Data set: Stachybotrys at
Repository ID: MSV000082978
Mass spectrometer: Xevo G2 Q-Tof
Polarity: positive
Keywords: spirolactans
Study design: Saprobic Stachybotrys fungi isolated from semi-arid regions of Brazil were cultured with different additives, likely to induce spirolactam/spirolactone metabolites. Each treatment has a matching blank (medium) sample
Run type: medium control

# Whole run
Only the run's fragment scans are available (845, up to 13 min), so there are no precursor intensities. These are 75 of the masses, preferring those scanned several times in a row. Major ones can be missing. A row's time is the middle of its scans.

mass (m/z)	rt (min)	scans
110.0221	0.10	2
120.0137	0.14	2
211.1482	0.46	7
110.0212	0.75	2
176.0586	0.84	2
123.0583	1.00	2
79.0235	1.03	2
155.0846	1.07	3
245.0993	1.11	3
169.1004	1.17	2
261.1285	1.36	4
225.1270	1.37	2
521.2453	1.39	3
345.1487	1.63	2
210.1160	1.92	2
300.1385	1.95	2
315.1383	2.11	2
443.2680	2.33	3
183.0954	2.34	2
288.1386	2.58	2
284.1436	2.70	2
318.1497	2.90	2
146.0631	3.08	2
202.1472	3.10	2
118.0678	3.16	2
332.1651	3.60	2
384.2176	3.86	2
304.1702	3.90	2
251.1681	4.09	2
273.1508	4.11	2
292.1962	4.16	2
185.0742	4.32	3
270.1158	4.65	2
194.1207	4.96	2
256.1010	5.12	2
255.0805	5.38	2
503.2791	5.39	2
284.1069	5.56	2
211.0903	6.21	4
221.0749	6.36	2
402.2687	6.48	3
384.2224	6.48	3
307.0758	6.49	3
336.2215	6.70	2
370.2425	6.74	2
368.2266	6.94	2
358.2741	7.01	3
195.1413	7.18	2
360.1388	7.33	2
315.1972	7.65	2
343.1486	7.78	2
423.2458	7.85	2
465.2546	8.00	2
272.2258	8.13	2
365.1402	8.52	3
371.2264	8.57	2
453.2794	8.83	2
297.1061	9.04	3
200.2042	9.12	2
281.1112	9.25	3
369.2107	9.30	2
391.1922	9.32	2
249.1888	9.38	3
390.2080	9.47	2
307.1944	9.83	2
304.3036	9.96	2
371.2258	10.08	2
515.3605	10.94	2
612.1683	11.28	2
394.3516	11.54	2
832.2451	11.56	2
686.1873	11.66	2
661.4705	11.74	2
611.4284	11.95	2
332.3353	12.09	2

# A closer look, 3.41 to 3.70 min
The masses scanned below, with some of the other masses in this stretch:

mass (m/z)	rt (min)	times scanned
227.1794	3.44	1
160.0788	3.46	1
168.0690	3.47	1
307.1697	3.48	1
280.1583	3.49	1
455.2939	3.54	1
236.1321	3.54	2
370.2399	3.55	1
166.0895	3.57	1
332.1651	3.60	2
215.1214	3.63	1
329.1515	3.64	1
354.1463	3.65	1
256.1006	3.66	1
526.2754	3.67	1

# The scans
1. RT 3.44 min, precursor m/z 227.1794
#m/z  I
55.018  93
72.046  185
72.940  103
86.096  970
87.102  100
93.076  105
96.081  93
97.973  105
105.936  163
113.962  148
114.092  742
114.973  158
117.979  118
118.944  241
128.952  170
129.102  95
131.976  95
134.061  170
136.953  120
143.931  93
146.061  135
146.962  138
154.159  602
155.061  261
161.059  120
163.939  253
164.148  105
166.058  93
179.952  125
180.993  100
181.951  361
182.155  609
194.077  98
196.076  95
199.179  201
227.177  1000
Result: Possibly a dimer of the ion at 114.092. Precursor loses CH3NO to 182.155. Formula: undetermined. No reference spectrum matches.

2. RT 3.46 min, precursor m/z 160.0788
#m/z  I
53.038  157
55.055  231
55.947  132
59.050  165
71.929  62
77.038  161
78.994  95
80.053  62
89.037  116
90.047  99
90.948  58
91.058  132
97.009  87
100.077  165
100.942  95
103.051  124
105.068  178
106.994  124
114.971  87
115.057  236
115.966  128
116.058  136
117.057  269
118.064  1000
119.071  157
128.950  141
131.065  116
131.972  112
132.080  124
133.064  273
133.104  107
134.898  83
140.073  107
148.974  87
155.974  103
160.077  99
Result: Precursor loses CH3NO to 115.057. By mass alone: 55.055 C4H7+, 53.038 C4H5+. Formula: undetermined. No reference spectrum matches.

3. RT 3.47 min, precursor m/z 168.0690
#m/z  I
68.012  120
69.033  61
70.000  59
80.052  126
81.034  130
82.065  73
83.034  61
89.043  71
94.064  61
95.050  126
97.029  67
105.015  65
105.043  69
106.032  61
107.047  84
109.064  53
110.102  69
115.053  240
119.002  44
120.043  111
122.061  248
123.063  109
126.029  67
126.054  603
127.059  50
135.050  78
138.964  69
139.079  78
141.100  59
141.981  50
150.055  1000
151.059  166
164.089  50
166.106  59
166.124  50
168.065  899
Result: Precursor loses CH2O2 to 122.061. Formula: undetermined. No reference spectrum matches.

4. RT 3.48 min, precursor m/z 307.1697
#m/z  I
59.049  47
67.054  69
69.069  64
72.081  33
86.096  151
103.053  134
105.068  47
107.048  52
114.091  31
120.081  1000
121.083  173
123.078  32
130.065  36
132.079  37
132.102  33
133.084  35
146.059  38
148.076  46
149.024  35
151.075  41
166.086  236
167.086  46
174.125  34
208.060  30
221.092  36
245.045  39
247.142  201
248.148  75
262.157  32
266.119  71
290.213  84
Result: C16H23N2O4+; most likely C16H22N2O4 as [M+H]+. No structure assigned.
Possible structures for C16H22N2O4 [M+H]+ (probability):
  0.07 2-[[(2S)-2-formamidohexanoyl]amino]-3-phenylpropanoic acid, CCCCC(NC=O)C(=O)NC(Cc1ccccc1)C(=O)O
  0.04 2-[[(2S)-2-acetamidopentanoyl]amino]-3-phenylpropanoic acid, CCCC(NC(C)=O)C(=O)NC(Cc1ccccc1)C(=O)O (in silico)
  0.89 not listed
Assigned peaks:
  m/z 59.049 C3H7O+
  m/z 67.054 C5H7+
  m/z 69.069 C5H9+
  m/z 86.096 C5H12N+
  m/z 103.053 C8H7+
  m/z 107.048 C7H7O+
  m/z 120.081 C8H10N+
  m/z 148.076 C9H10NO+
  m/z 151.075 C9H11O2+
  m/z 166.086 C9H12NO2+
  m/z 167.086 C13H11+
  m/z 247.142 C14H19N2O2+ (C2H4O2 lost)

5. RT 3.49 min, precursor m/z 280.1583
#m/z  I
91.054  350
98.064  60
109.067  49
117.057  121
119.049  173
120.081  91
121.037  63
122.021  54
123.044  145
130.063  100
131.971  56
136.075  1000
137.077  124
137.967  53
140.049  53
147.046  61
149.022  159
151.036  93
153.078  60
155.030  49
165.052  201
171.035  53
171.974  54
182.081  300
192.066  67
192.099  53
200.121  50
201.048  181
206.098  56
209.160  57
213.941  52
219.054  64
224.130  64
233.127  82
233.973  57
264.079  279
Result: Composition C15H22NO4+; not identified further. Likely class: Carboxylic acids and derivatives.
Assigned peaks:
  m/z 91.054 C7H7+
  m/z 117.057 C8H7N+•
  m/z 119.049 C8H7O+
  m/z 120.081 C8H10N+
  m/z 123.044 C7H7O2+
  m/z 136.075 C8H10NO+
  m/z 140.049 C10H6N+
  m/z 149.022 C8H5O3+
  m/z 182.081 C9H12NO3+ (C6H10O lost)
  m/z 192.066 C10H10NO3+ (C5H12O lost)

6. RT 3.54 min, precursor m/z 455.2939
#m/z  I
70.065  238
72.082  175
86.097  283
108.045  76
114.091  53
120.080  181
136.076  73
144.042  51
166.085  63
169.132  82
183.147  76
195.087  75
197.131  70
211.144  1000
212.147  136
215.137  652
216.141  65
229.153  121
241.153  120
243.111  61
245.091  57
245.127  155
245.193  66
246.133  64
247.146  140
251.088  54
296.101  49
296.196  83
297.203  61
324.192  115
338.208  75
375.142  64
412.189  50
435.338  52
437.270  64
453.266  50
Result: By mass alone: 86.097 C5H12N+, 70.065 C4H8N+. Formula: undetermined. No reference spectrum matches.

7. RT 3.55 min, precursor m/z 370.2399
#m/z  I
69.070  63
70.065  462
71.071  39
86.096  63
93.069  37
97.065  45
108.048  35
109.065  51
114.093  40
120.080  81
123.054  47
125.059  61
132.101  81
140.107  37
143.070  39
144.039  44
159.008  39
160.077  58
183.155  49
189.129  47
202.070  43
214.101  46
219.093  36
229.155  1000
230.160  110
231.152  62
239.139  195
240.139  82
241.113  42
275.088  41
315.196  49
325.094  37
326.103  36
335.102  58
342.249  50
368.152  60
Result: By mass alone: 120.080 C8H10N+, 109.065 C7H9O+, 86.096 C5H12N+, 70.065 C4H8N+, 69.070 C5H9+. Formula: undetermined. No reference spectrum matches.

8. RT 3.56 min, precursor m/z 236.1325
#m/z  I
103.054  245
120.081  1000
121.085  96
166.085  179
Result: Tentatively Phe-C4:0, CCCC(=O)NC(Cc1ccccc1)C(=O)O (C13H17NO3, [M+H]+).
Possible structures for C13H17NO3 [M+H]+ (probability):
  0.57 Phe-C4:0, CCCC(=O)NC(Cc1ccccc1)C(=O)O
  0.06 2-(2-methylpropanoylamino)-3-phenylpropanoic acid, CC(C)C(=O)NC(Cc1ccccc1)C(=O)O
  0.37 not listed
Assigned peaks:
  m/z 103.054 C8H7+
  m/z 120.081 C8H10N+
  m/z 166.085 C9H12NO2+ (C4H6O lost)

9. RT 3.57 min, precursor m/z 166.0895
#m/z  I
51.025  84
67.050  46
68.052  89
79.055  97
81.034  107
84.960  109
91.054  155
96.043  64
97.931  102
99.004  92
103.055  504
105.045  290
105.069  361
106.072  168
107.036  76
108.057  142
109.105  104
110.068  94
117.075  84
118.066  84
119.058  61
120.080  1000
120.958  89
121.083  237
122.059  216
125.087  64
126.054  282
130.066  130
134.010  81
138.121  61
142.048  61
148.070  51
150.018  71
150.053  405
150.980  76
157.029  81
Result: Precursor loses 2 H2O to 130.066. Formula: undetermined. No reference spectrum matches.

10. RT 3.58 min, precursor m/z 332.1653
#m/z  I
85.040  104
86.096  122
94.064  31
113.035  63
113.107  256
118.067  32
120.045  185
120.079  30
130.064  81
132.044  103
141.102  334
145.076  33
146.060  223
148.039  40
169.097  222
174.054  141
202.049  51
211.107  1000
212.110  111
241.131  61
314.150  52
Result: Tentative composition C17H22N3O4+.
Assigned peaks:
  m/z 85.040 C3H5N2O+
  m/z 86.096 C5H12N+
  m/z 113.035 C4H5N2O2+
  m/z 113.107 C6H13N2+
  m/z 120.045 C7H6NO+
  m/z 130.064 C9H8N+
  m/z 132.044 C8H6NO+
  m/z 141.102 C7H13N2O+
  m/z 146.060 C9H8NO+
  m/z 169.097 C8H13N2O2+
  m/z 174.054 C10H8NO2+
  m/z 202.049 C11H8NO3+
  m/z 211.107 C10H15N2O3+
  m/z 314.150 C17H20N3O3+ (H2O lost)

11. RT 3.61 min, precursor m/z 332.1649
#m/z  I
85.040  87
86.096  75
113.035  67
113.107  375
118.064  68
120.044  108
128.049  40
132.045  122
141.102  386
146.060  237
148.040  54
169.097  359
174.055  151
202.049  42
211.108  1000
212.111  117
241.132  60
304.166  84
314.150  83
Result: Tentative composition C17H22N3O4+.
Assigned peaks:
  m/z 85.040 C3H5N2O+
  m/z 86.096 C5H12N+
  m/z 113.035 C4H5N2O2+
  m/z 113.107 C6H13N2+
  m/z 118.064 C8H8N+
  m/z 120.044 C7H6NO+
  m/z 128.049 C9H6N+
  m/z 132.045 C8H6NO+
  m/z 141.102 C7H13N2O+
  m/z 146.060 C9H8NO+
  m/z 148.040 C8H6NO2+
  m/z 169.097 C8H13N2O2+
  m/z 174.055 C10H8NO2+
  m/z 202.049 C11H8NO3+
  m/z 211.108 C10H15N2O3+
  m/z 241.132 C15H17N2O+ (C2H5NO3 lost)
  m/z 304.166 C16H22N3O3+ (CO lost)
  m/z 314.150 C17H20N3O3+ (H2O lost)

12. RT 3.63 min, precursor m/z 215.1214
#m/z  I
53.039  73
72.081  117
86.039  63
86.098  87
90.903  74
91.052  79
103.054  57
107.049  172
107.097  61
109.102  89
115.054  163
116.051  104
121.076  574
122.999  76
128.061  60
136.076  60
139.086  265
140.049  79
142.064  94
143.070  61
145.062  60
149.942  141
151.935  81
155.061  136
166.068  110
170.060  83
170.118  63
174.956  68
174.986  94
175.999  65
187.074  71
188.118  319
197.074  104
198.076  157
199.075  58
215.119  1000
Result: Precursor loses C2H7N to 170.060. By mass alone: 109.102 C8H13+, 72.081 C4H10N+, 53.039 C4H5+. Formula: undetermined. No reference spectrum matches.

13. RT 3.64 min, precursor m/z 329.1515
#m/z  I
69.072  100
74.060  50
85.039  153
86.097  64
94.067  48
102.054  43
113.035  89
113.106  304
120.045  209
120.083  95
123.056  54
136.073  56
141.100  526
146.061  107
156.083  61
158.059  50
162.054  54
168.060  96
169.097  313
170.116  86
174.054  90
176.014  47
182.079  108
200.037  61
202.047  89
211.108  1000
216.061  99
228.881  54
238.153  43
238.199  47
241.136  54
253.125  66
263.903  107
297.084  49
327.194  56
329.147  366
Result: By mass alone: 113.106 C6H13N2+, 86.097 C5H12N+, 85.039 C3H5N2O+, 74.060 C3H8NO+. Formula: undetermined. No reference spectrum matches.

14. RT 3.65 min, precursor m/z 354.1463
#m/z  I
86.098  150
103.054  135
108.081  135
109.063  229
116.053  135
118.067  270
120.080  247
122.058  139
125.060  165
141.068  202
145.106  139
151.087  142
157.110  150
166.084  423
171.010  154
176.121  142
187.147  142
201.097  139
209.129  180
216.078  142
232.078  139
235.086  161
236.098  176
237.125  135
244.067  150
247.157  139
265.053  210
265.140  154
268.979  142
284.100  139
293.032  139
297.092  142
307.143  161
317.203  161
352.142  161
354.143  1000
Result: Tentative composition C17H21N3NaO4+. This ion alone may not settle the call.
Assigned peaks:
  m/z 103.054 C8H7+
  m/z 108.081 C7H10N+
  m/z 120.080 C8H10N+
  m/z 122.058 C5H9NNaO+
  m/z 125.060 C7H9O2+
  m/z 151.087 C8H11N2O+
  m/z 166.084 C7H13NNaO2+
  m/z 187.147 C14H19+
  m/z 235.086 C15H11N2O+
  m/z 236.098 C9H15N3NaO3+
  m/z 237.125 C15H18NaO+
  m/z 244.067 C10H11N3NaO3+
  m/z 247.157 C15H21NO2+•
  m/z 284.100 C13H15N3NaO3+ (C4H6O lost)
  m/z 354.143 C17H21N3NaO4+ (precursor)

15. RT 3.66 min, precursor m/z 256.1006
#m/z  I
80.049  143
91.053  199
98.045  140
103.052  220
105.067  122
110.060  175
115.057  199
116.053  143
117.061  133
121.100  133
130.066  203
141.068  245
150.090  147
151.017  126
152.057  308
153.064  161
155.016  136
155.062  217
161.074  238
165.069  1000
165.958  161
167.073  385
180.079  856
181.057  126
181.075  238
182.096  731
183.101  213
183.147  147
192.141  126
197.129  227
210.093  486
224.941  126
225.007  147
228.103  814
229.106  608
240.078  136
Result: Tentative composition C15H14NO3+.

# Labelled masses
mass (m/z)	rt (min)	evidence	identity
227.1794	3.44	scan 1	not assigned
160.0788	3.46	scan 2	not assigned
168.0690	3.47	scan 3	not assigned
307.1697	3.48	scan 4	probably C16H22N2O4 [M+H]+
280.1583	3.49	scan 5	C15H22NO4+
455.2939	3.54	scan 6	not assigned
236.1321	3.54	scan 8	tentatively Phe-C4:0, C13H17NO3 [M+H]+
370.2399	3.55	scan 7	not assigned
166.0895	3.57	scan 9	not assigned
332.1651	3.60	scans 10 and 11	tentatively C17H22N3O4+
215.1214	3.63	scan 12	not assigned
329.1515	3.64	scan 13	not assigned
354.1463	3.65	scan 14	tentatively C17H21N3NaO4+
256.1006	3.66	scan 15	tentatively C15H14NO3+
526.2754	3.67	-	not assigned